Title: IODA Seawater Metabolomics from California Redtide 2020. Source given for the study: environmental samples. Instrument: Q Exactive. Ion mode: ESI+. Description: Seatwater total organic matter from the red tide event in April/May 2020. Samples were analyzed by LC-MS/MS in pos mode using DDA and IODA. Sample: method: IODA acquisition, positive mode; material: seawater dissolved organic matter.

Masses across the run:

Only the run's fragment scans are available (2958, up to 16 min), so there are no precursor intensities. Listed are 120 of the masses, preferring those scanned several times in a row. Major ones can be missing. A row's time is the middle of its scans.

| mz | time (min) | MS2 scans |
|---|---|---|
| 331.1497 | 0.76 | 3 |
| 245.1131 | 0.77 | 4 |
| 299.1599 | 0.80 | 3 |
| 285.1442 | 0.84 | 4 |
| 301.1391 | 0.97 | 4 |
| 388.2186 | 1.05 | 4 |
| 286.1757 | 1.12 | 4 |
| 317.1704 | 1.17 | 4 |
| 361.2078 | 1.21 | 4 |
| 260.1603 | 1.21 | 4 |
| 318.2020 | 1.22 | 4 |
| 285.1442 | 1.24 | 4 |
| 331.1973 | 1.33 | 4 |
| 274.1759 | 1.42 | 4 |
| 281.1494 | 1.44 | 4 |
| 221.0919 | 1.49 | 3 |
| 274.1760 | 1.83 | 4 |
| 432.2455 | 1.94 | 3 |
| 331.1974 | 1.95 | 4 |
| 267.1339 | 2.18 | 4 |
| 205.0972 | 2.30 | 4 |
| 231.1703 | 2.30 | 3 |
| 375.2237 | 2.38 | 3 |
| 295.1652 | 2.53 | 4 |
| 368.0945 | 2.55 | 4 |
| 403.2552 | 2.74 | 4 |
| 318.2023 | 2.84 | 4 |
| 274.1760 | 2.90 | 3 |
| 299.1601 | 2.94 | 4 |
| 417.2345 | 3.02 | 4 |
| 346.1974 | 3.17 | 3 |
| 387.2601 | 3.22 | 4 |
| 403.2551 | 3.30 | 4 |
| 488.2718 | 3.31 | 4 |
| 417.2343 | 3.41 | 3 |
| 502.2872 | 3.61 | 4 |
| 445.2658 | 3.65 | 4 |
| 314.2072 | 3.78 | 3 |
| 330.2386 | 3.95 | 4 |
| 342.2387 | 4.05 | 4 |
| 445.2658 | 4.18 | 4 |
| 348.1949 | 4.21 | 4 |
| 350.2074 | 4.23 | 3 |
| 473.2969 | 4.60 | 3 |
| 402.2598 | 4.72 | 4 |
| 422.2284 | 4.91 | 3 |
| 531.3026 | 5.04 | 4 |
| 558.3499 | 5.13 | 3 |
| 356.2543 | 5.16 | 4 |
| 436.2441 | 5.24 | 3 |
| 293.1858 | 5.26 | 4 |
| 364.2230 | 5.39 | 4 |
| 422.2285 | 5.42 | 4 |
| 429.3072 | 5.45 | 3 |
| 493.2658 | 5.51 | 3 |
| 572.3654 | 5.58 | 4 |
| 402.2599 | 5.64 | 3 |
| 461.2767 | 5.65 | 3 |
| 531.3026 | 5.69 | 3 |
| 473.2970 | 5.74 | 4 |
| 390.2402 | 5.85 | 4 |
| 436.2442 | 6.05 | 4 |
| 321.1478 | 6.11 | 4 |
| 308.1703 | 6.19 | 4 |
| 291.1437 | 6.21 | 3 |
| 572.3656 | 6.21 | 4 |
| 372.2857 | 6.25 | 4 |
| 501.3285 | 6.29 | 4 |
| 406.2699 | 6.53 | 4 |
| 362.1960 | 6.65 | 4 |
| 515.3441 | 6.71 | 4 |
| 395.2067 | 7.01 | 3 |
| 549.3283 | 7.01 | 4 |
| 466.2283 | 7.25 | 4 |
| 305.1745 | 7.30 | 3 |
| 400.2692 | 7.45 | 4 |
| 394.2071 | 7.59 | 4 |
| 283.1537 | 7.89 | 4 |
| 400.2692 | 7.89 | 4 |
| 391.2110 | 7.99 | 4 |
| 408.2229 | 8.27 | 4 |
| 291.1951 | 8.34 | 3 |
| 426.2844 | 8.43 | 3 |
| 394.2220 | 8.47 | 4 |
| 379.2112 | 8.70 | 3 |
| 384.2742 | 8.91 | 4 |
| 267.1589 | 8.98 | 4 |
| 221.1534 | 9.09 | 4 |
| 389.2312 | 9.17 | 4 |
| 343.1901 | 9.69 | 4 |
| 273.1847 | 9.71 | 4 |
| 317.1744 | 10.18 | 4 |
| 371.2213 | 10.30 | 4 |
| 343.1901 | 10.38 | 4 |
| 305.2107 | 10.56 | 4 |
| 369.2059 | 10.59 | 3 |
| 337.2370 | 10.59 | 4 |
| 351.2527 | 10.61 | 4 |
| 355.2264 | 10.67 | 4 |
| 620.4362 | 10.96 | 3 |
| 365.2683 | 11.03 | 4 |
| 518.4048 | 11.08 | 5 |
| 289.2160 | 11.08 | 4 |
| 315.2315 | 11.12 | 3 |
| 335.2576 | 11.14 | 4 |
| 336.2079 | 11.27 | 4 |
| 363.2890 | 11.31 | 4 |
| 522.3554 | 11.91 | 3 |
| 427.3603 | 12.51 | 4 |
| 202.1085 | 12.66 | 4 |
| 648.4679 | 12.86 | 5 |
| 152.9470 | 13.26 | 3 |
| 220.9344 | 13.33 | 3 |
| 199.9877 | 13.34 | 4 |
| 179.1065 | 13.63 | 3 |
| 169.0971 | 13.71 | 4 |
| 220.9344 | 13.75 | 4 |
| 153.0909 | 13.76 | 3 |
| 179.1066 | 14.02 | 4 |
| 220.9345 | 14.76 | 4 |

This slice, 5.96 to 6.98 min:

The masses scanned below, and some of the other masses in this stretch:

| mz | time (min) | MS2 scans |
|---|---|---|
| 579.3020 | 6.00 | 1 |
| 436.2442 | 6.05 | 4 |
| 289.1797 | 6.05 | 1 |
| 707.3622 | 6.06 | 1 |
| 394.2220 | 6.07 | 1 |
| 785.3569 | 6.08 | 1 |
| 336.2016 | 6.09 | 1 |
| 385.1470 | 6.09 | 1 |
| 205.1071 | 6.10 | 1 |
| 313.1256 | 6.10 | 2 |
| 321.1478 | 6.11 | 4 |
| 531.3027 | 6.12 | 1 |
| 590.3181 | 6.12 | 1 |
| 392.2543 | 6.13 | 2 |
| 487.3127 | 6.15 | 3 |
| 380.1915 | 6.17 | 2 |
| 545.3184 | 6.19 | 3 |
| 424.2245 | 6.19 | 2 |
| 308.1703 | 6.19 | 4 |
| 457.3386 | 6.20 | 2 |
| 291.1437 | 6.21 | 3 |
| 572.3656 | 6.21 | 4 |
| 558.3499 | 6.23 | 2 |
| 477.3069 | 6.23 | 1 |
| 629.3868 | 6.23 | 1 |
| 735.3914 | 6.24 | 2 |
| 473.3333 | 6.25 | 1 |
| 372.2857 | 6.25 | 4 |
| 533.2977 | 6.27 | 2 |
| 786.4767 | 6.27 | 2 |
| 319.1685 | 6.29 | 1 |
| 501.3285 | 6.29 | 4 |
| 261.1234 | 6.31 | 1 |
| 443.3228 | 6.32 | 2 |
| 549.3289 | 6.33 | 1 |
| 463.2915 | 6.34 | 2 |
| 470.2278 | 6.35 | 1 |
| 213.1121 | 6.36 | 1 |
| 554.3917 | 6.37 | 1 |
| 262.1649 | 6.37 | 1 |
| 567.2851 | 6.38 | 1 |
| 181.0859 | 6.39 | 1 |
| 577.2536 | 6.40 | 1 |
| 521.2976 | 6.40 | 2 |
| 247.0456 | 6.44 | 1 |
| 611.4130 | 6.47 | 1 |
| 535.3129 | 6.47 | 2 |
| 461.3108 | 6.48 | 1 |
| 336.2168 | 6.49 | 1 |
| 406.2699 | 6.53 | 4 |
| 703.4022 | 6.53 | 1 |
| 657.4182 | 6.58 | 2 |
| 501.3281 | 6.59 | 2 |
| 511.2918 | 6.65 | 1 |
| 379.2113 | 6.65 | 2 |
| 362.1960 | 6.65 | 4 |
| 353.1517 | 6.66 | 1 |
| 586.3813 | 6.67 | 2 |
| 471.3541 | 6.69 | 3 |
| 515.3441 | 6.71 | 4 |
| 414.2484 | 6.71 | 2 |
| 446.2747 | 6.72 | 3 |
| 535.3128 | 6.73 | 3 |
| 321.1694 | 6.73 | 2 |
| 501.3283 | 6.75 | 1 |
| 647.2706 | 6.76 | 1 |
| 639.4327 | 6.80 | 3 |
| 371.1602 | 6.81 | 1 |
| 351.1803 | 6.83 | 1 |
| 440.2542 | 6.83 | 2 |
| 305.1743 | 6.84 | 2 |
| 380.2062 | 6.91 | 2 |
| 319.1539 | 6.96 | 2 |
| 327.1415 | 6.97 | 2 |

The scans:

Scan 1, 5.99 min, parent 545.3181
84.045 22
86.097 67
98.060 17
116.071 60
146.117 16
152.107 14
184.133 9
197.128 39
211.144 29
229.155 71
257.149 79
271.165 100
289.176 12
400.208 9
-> C25H45N4O9+; most likely C25H44N4O9 as [M+H]+. No structure assigned. A better scan would help confirm this. (p = 0.88).
Peak formulas, by exact mass:
400.208 = C18H30N3O7+
289.176 = C13H25N2O5+
271.165 = C13H23N2O4+
257.149 = C12H21N2O4+
229.155 = C11H21N2O3+
211.144 = C11H19N2O2+
197.128 = C10H17N2O2+
184.133 = C10H18NO2+
152.107 = C9H14NO+
146.117 = C7H16NO2+
116.071 = C5H10NO2+
98.060 = C5H8NO+
86.097 = C5H12N+
84.045 = C4H6NO+

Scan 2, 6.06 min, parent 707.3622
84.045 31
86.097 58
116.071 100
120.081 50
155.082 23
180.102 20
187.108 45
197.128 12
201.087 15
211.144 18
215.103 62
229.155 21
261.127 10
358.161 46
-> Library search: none. No confident formula. Fragments with one fitting formula: 155.082 C7H11N2O2+, 120.081 C8H10N+, 116.071 C5H10NO2+, 86.097 C5H12N+.

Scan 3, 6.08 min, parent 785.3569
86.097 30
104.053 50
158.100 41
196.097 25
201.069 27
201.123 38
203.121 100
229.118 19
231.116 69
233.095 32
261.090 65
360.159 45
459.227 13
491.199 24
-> C35H57N6O10S2+; most likely C35H56N6O10S2 as [M+H]+. No structure assigned. (p = 0.98). Likely class: Carboxylic acids and derivatives.
Peak formulas, by exact mass:
360.159 = C15H26N3O5S+
261.090 = C10H17N2O4S+
229.118 = C10H17N2O4+
203.121 = C9H19N2OS+
201.123 = C9H17N2O3+
196.097 = C10H14NO3+
158.100 = C8H16NS+
104.053 = C4H10NS+
86.097 = C5H12N+

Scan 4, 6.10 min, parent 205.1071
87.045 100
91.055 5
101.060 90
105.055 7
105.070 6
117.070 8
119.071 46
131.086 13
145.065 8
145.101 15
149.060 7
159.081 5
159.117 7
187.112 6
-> C9H17O5+; most likely C9H16O5 as [M+H]+. No structure assigned. (p = 0.95).
Peak formulas, by exact mass:
119.071 = C5H11O3+ (C4H6O2 lost)
105.070 = C8H9+
105.055 = C4H9O3+
101.060 = C5H9O2+
91.055 = C7H7+
87.045 = C4H7O2+

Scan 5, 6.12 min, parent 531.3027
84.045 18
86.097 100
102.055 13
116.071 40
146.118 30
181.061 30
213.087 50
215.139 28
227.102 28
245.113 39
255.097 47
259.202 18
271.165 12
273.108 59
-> C24H43N4O9+; most likely C24H42N4O9 as [M+H]+. No structure assigned. (p = 0.98). Likely class: Polypeptides.
Peak formulas, by exact mass:
273.108 = C11H17N2O6+
271.165 = C13H23N2O4+
259.202 = C13H27N2O3+
255.097 = C11H15N2O5+
245.113 = C10H17N2O5+
227.102 = C10H15N2O4+
215.139 = C10H19N2O3+
213.087 = C9H13N2O4+
181.061 = C8H9N2O3+
146.118 = C7H16NO2+
116.071 = C5H10NO2+
102.055 = C4H8NO2+
86.097 = C5H12N+
84.045 = C4H6NO+

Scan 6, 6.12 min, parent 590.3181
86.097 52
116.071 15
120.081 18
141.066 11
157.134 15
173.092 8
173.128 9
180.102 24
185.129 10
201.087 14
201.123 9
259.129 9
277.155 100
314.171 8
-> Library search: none. Formula candidates: C29H44N5O8+ 0.28. Fragments with one fitting formula: 173.128 C8H17N2O2+, 173.092 C7H13N2O3+, 157.134 C8H17N2O+, 141.066 C6H9N2O2+, 120.081 C8H10N+, 116.071 C5H10NO2+, 86.097 C5H12N+.

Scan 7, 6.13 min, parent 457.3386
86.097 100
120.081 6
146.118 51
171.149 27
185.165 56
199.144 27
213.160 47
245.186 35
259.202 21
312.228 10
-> C23H45N4O5+; most likely C23H44N4O5 as [M+H]+. No structure assigned. (p = 0.98).
Peak formulas, by exact mass:
312.228 = C16H30N3O3+
259.202 = C13H27N2O3+
245.186 = C12H25N2O3+
213.160 = C11H21N2O2+
199.144 = C10H19N2O2+
185.165 = C10H21N2O+
171.149 = C9H19N2O+
146.118 = C7H16NO2+
120.081 = C8H10N+
86.097 = C5H12N+

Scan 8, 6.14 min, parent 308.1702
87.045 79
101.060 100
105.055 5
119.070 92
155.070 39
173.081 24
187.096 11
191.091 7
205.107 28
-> [M+NH4]+ of C13H22O7; best candidate, uncertain: COC(=O)CC(C)OC(=O)CC(C)OC(=O)CC(C)O. (p = 0.51). Likely class: Carboxylic acids and derivatives.
Peak formulas, by exact mass:
205.107 = C9H17O5+
191.091 = C8H15O5+
187.096 = C9H15O4+
173.081 = C8H13O4+
155.070 = C8H11O3+
119.070 = C5H11O3+
105.055 = C4H9O3+
101.060 = C5H9O2+
87.045 = C4H7O2+
Structure candidates for C13H22O7 [M+NH4]+, most likely first:
COC(=O)CC(C)OC(=O)CC(C)OC(=O)CC(C)O: 0.51
something else: 0.49

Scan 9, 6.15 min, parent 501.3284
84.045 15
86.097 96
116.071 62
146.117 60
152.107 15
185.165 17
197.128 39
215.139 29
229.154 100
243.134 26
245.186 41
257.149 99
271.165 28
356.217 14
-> C24H45N4O7+; most likely C24H44N4O7 as [M+H]+. No structure assigned. (p = 0.82).
Peak formulas, by exact mass:
356.217 = C17H30N3O5+
271.165 = C13H23N2O4+
257.149 = C12H21N2O4+
245.186 = C12H25N2O3+
243.134 = C11H19N2O4+
229.154 = C11H21N2O3+
215.139 = C10H19N2O3+
197.128 = C10H17N2O2+
185.165 = C10H21N2O+
152.107 = C9H14NO+
146.117 = C7H16NO2+
116.071 = C5H10NO2+
86.097 = C5H12N+
84.045 = C4H6NO+

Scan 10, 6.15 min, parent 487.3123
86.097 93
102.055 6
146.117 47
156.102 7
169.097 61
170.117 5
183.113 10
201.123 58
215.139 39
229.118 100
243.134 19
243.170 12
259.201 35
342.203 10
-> C23H43N4O7+; most likely C23H42N4O7 as [M+H]+. No structure assigned. (p = 0.94). Likely class: Polypeptides.
Peak formulas, by exact mass:
342.203 = C16H28N3O5+
259.201 = C13H27N2O3+
243.170 = C12H23N2O3+
243.134 = C11H19N2O4+
229.118 = C10H17N2O4+
215.139 = C10H19N2O3+
201.123 = C9H17N2O3+
183.113 = C9H15N2O2+
170.117 = C9H16NO2+
169.097 = C8H13N2O2+
156.102 = C8H14NO2+
146.117 = C7H16NO2+
102.055 = C4H8NO2+
86.097 = C5H12N+

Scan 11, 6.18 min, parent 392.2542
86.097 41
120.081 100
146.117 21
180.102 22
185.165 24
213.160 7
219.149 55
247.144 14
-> C21H34N3O4+; most likely C21H33N3O4 as [M+H]+. No structure assigned. (p = 0.99). Likely class: Polypeptides.
Peak formulas, by exact mass:
247.144 = C14H19N2O2+
219.149 = C13H19N2O+
213.160 = C11H21N2O2+
185.165 = C10H21N2O+
180.102 = C10H14NO2+
146.117 = C7H16NO2+
120.081 = C8H10N+
86.097 = C5H12N+

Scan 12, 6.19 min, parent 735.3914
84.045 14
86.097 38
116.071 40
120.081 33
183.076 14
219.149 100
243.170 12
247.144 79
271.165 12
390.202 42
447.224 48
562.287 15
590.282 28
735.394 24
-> C35H55N6O11+; most likely C35H54N6O11 as [M+H]+. No structure assigned. (p = 0.94).
Peak formulas, by exact mass:
735.394 = precursor
590.282 = C28H40N5O9+
562.287 = C27H40N5O8+
390.202 = C20H28N3O5+
271.165 = C13H23N2O4+
247.144 = C14H19N2O2+
243.170 = C12H23N2O3+
219.149 = C13H19N2O+
183.076 = C8H11N2O3+
120.081 = C8H10N+
116.071 = C5H10NO2+
86.097 = C5H12N+
84.045 = C4H6NO+

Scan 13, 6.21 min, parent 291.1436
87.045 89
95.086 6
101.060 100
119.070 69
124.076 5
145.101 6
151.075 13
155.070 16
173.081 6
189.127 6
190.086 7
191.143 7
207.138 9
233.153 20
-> Comes out with scan 8, and the two masses fit one molecule, C13H22O7, as [M+NH4]+ there and [M+H]+ here. So this ion is probably C13H23O7+.
Peak formulas, by exact mass:
173.081 = C8H13O4+
155.070 = C8H11O3+
151.075 = C9H11O2+
145.101 = C11H13+
119.070 = C5H11O3+
101.060 = C5H9O2+
95.086 = C7H11+
87.045 = C4H7O2+

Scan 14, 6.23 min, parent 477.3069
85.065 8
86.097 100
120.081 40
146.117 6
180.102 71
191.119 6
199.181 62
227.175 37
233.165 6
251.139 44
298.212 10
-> C25H41N4O5+; most likely C25H40N4O5 as [M+H]+. No structure assigned. (p = 0.98). Likely class: Polypeptides.
Peak formulas, by exact mass:
298.212 = C15H28N3O3+
251.139 = C13H19N2O3+
233.165 = C14H21N2O+
227.175 = C12H23N2O2+
199.181 = C11H23N2O+
191.119 = C11H15N2O+
180.102 = C10H14NO2+
146.117 = C7H16NO2+
120.081 = C8H10N+
86.097 = C5H12N+
85.065 = C5H9O+

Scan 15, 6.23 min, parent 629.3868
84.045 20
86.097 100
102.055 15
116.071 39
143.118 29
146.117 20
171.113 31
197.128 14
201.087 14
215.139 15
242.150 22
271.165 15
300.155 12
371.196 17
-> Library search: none. Formula candidates: C29H53N6O9+ 0.17. Fragments with one fitting formula: 171.113 C8H15N2O2+, 146.117 C7H16NO2+, 143.118 C7H15N2O+, 116.071 C5H10NO2+, 102.055 C4H8NO2+, 86.097 C5H12N+, 84.045 C4H6NO+.

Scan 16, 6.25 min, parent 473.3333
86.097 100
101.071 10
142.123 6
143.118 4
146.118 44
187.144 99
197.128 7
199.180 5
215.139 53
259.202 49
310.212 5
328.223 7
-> C23H45N4O6+; most likely C23H44N4O6 as [M+H]+. No structure assigned. (p = 0.99).
Peak formulas, by exact mass:
328.223 = C16H30N3O4+
310.212 = C16H28N3O3+
259.202 = C13H27N2O3+
215.139 = C10H19N2O3+
199.180 = C11H23N2O+
197.128 = C10H17N2O2+
187.144 = C9H19N2O2+
146.118 = C7H16NO2+
143.118 = C7H15N2O+
142.123 = C8H16NO+
101.071 = C4H9N2O+
86.097 = C5H12N+
Structure candidates for C23H44N4O6 [M+H]+, most likely first:
COC(=O)C(CC(C)C)NC(=O)C(CC(C)C)NC(=O)C(CC(C)C)NC(=O)C(N)C(C)O (in silico): 0.10
something else: 0.90

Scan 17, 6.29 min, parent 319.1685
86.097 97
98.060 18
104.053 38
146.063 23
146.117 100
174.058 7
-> C14H27N2O4S+; most likely C14H26N2O4S as [M+H]+. No structure assigned. (p = 0.98). Likely class: Carboxylic acids and derivatives.
Peak formulas, by exact mass:
174.058 = C7H12NO2S+
146.117 = C7H16NO2+
146.063 = C6H12NOS+
104.053 = C4H10NS+
98.060 = C5H8NO+
86.097 = C5H12N+
Structure candidates for C14H26N2O4S [M+H]+, most likely first:
COC(=O)C(CC(C)C)NC(=O)C(CCSC)NC(C)=O (in silico): 0.20
something else: 0.80

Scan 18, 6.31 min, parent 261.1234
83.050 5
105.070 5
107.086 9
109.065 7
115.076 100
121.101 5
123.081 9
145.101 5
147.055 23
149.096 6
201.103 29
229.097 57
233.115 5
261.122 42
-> C14H17N2O3+; most likely C14H16N2O3 as [M+H]+. No structure assigned. (p = 0.91).
Peak formulas, by exact mass:
261.122 = precursor
229.097 = C13H13N2O2+ (CH4O lost)
201.103 = C12H13N2O+ (C2H4O2 lost)
149.096 = C10H13O+
147.055 = C8H7N2O+
145.101 = C11H13+
123.081 = C8H11O+
121.101 = C9H13+
115.076 = C6H11O2+
109.065 = C7H9O+
107.086 = C8H11+
105.070 = C8H9+
83.050 = C5H7O+
Structure candidates for C14H16N2O3 [M+H]+, most likely first:
COC(=O)CCCCn1cnc2ccccc2c1=O (in silico): 0.13
something else: 0.87

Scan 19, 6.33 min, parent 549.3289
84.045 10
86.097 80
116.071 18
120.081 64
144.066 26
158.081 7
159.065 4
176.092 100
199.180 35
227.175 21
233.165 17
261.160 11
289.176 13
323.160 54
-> C28H45N4O7+; most likely C28H44N4O7 as [M+H]+. No structure assigned. (p = 0.99). Likely class: Polypeptides.
Peak formulas, by exact mass:
323.160 = C16H23N2O5+
289.176 = C13H25N2O5+
261.160 = C15H21N2O2+
233.165 = C14H21N2O+
227.175 = C12H23N2O2+
199.180 = C11H23N2O+
176.092 = C7H14NO4+
159.065 = C7H11O4+
158.081 = C7H12NO3+
144.066 = C6H10NO3+
120.081 = C8H10N+
116.071 = C5H10NO2+
86.097 = C5H12N+
84.045 = C4H6NO+

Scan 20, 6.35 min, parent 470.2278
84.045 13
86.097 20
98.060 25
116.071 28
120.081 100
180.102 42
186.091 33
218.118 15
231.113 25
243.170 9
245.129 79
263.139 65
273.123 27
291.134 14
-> C25H32N3O6+; most likely C25H31N3O6 as [M+H]+. No structure assigned. (p = 0.99). Likely class: Polypeptides.
Peak formulas, by exact mass:
291.134 = C15H19N2O4+
273.123 = C15H17N2O3+
263.139 = C14H19N2O3+
245.129 = C14H17N2O2+
243.170 = C12H23N2O3+
231.113 = C13H15N2O2+
218.118 = C13H16NO2+
186.091 = C12H12NO+
180.102 = C10H14NO2+
120.081 = C8H10N+
116.071 = C5H10NO2+
98.060 = C5H8NO+
86.097 = C5H12N+
84.045 = C4H6NO+
Structure candidates for C25H31N3O6 [M+H]+, most likely first:
COC(=O)CCC(N)C(=O)NC(Cc1ccccc1)C(=O)NC(Cc1ccccc1)C(=O)OC (in silico): 0.12
something else: 0.88

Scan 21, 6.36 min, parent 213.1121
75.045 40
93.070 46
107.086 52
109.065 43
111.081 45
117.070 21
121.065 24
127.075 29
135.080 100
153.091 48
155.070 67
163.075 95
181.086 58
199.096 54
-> Composition C11H17O4+; not identified further. (p = 1.00).
Peak formulas, by exact mass:
199.096 = C10H15O4+ (CH2 lost)
181.086 = C10H13O3+ (CH4O lost)
163.075 = C10H11O2+
155.070 = C8H11O3+ (C3H6O lost)
153.091 = C9H13O2+ (C2H4O2 lost)
135.080 = C9H11O+ (C2H6O3 lost)
127.075 = C7H11O2+ (C4H6O2 lost)
121.065 = C8H9O+ (C3H8O3 lost)
117.070 = C9H9+
111.081 = C7H11O+
109.065 = C7H9O+
107.086 = C8H11+
93.070 = C7H9+
75.045 = C3H7O2+

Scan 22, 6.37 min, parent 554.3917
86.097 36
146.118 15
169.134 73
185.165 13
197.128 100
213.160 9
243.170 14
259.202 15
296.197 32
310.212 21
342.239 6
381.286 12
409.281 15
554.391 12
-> C28H52N5O6+; most likely C28H51N5O6 as [M+H]+. No structure assigned. (p = 0.98).
Peak formulas, by exact mass:
554.391 = precursor
409.281 = C21H37N4O4+
381.286 = C20H37N4O3+
342.239 = C17H32N3O4+
310.212 = C16H28N3O3+
296.197 = C15H26N3O3+
259.202 = C13H27N2O3+
243.170 = C12H23N2O3+
213.160 = C11H21N2O2+
197.128 = C10H17N2O2+
185.165 = C10H21N2O+
169.134 = C9H17N2O+
146.118 = C7H16NO2+
86.097 = C5H12N+

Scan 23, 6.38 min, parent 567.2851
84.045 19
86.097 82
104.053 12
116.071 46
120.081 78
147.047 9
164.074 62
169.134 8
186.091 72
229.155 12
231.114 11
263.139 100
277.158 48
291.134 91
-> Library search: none. Formula candidates: C27H43N4O7S+ 0.10. Fragments with one fitting formula: 169.134 C9H17N2O+, 120.081 C8H10N+, 116.071 C5H10NO2+, 86.097 C5H12N+, 84.045 C4H6NO+.

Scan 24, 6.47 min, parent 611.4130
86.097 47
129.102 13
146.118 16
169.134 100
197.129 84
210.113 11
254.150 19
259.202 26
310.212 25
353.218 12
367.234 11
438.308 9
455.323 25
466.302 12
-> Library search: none. Formula candidates: C30H55N6O7+ 0.19. Fragments with one fitting formula: 169.134 C9H17N2O+, 146.118 C7H16NO2+, 129.102 C6H13N2O+, 86.097 C5H12N+.

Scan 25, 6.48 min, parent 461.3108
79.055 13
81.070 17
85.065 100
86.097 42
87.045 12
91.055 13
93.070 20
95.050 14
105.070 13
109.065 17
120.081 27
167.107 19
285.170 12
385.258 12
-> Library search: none. No confident formula. Fragments with one fitting formula: 120.081 C8H10N+, 109.065 C7H9O+, 105.070 C8H9+, 95.050 C6H7O+, 93.070 C7H9+, 91.055 C7H7+, 87.045 C4H7O2+, 86.097 C5H12N+, 81.070 C6H9+.

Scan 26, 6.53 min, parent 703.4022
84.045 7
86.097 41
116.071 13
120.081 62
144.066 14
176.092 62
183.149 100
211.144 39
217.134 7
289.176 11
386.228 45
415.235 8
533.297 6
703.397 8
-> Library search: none. No confident formula. Fragments with one fitting formula: 144.066 C6H10NO3+, 120.081 C8H10N+, 116.071 C5H10NO2+, 86.097 C5H12N+, 84.045 C4H6NO+.

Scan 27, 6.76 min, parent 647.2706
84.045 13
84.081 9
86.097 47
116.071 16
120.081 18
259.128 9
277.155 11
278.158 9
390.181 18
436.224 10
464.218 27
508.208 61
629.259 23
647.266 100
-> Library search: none. No confident formula. Fragments with one fitting formula: 120.081 C8H10N+, 116.071 C5H10NO2+, 84.045 C4H6NO+.

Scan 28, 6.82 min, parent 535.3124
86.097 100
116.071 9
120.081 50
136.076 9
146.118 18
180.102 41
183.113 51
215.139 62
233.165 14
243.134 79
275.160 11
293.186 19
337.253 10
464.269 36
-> C27H43N4O7+; most likely C27H42N4O7 as [M+H]+. No structure assigned. (p = 0.80).
Peak formulas, by exact mass:
337.253 = C24H33O+
293.186 = C16H25N2O3+
275.160 = C12H23N2O5+
243.134 = C11H19N2O4+
233.165 = C14H21N2O+
215.139 = C10H19N2O3+
183.113 = C9H15N2O2+
180.102 = C10H14NO2+
146.118 = C7H16NO2+
136.076 = C8H10NO+
120.081 = C8H10N+
116.071 = C5H10NO2+
86.097 = C5H12N+

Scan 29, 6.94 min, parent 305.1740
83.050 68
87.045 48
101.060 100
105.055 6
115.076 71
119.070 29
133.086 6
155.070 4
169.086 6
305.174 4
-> Composition C18H25O4+; not identified further. A better scan would help confirm this. (p = 0.92).
Peak formulas, by exact mass:
305.174 = precursor
169.086 = C9H13O3+
155.070 = C8H11O3+
119.070 = C5H11O3+
115.076 = C6H11O2+
105.055 = C4H9O3+
101.060 = C5H9O2+
87.045 = C4H7O2+
83.050 = C5H7O+

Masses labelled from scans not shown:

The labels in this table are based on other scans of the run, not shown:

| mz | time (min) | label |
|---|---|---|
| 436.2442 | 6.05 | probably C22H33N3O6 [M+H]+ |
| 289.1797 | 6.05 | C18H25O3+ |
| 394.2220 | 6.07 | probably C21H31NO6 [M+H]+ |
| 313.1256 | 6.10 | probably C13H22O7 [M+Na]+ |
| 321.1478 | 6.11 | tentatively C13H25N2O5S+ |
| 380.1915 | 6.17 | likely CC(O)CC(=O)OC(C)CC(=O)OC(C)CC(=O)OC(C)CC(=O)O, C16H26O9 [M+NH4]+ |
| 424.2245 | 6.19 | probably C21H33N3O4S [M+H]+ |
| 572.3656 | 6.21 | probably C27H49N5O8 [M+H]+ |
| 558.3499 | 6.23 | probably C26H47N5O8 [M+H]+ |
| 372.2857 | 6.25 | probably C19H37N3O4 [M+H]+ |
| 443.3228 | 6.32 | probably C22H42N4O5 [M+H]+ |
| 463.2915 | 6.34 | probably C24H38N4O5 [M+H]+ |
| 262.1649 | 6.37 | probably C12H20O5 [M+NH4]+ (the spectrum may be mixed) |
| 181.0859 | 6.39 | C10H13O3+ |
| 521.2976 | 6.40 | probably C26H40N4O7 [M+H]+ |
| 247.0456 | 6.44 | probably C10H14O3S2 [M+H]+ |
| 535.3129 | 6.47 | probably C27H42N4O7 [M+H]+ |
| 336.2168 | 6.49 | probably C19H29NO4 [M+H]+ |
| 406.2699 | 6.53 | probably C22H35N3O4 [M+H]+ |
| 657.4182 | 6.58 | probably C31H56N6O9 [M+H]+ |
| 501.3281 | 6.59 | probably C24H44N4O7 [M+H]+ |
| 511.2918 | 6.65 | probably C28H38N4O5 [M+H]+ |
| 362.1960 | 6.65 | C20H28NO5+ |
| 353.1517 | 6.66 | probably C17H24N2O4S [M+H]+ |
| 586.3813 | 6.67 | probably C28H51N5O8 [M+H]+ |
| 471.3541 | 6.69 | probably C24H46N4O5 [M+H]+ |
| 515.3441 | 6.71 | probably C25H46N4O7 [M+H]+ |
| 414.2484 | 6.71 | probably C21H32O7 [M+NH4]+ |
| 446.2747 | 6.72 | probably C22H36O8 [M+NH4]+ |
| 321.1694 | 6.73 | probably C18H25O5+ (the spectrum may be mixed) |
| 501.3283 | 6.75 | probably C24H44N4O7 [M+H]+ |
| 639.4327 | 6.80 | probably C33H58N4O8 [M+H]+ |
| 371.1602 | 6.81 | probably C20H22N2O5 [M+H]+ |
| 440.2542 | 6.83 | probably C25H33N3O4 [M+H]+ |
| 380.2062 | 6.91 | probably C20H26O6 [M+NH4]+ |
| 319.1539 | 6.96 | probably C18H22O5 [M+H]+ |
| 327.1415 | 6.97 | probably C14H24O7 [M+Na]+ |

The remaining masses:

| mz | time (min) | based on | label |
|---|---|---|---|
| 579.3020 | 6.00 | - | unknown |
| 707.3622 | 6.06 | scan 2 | unknown |
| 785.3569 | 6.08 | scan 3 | probably C35H56N6O10S2 [M+H]+ |
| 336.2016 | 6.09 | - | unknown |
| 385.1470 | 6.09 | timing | probably [M+Na]+ of the molecule that gives 380.1915 (C16H26O9) |
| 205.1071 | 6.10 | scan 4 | probably C9H16O5 [M+H]+ |
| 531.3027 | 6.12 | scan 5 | probably C24H42N4O9 [M+H]+ |
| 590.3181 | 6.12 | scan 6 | unknown |
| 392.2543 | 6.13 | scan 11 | probably C21H33N3O4 [M+H]+ |
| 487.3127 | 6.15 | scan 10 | probably C23H42N4O7 [M+H]+ |
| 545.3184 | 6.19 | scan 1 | probably C25H44N4O9 [M+H]+ |
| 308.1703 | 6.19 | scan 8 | tentatively COC(=O)CC(C)OC(=O)CC(C)OC(=O)CC(C)O, C13H22O7 [M+NH4]+ |
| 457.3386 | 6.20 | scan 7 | probably C23H44N4O5 [M+H]+ |
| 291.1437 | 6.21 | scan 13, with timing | probably [M+H]+ of the molecule that gives 308.1703 (tentatively COC(=O)CC(C)OC(=O)CC(C)OC(=O)CC(C)O) |
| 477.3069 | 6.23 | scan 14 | probably C25H40N4O5 [M+H]+ |
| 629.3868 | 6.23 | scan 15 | unknown |
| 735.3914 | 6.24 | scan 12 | probably C35H54N6O11 [M+H]+ |
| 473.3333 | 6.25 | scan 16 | probably C23H44N4O6 [M+H]+ |
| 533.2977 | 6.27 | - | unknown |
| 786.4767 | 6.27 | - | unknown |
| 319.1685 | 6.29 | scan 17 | probably C14H26N2O4S [M+H]+ |
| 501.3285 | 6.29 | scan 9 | probably C24H44N4O7 [M+H]+ |
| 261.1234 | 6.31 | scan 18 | probably C14H16N2O3 [M+H]+ |
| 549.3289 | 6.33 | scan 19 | probably C28H44N4O7 [M+H]+ |
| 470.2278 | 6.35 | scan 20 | probably C25H31N3O6 [M+H]+ |
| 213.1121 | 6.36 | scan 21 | C11H17O4+ |
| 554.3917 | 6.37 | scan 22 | probably C28H51N5O6 [M+H]+ |
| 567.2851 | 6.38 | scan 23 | unknown |
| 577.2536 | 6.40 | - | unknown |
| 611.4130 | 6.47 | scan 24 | unknown |
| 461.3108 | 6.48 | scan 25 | unknown |
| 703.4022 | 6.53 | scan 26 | unknown |
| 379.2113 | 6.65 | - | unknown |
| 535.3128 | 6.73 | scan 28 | probably C27H42N4O7 [M+H]+ |
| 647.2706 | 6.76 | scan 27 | unknown |
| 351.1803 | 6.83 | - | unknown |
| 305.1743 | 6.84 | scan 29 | probably C18H25O4+ |

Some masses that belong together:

- At 6.17 min, 2 masses probably come from one molecule, likely CC(O)CC(=O)OC(C)CC(=O)OC(C)CC(=O)OC(C)CC(=O)O (C16H26O9): 380.1915 [M+NH4]+ and 385.1470 [M+Na]+.
- At 6.19 min, 2 masses probably come from one molecule, tentatively COC(=O)CC(C)OC(=O)CC(C)OC(=O)CC(C)O (C13H22O7): 308.1703 [M+NH4]+ and 291.1437 [M+H]+.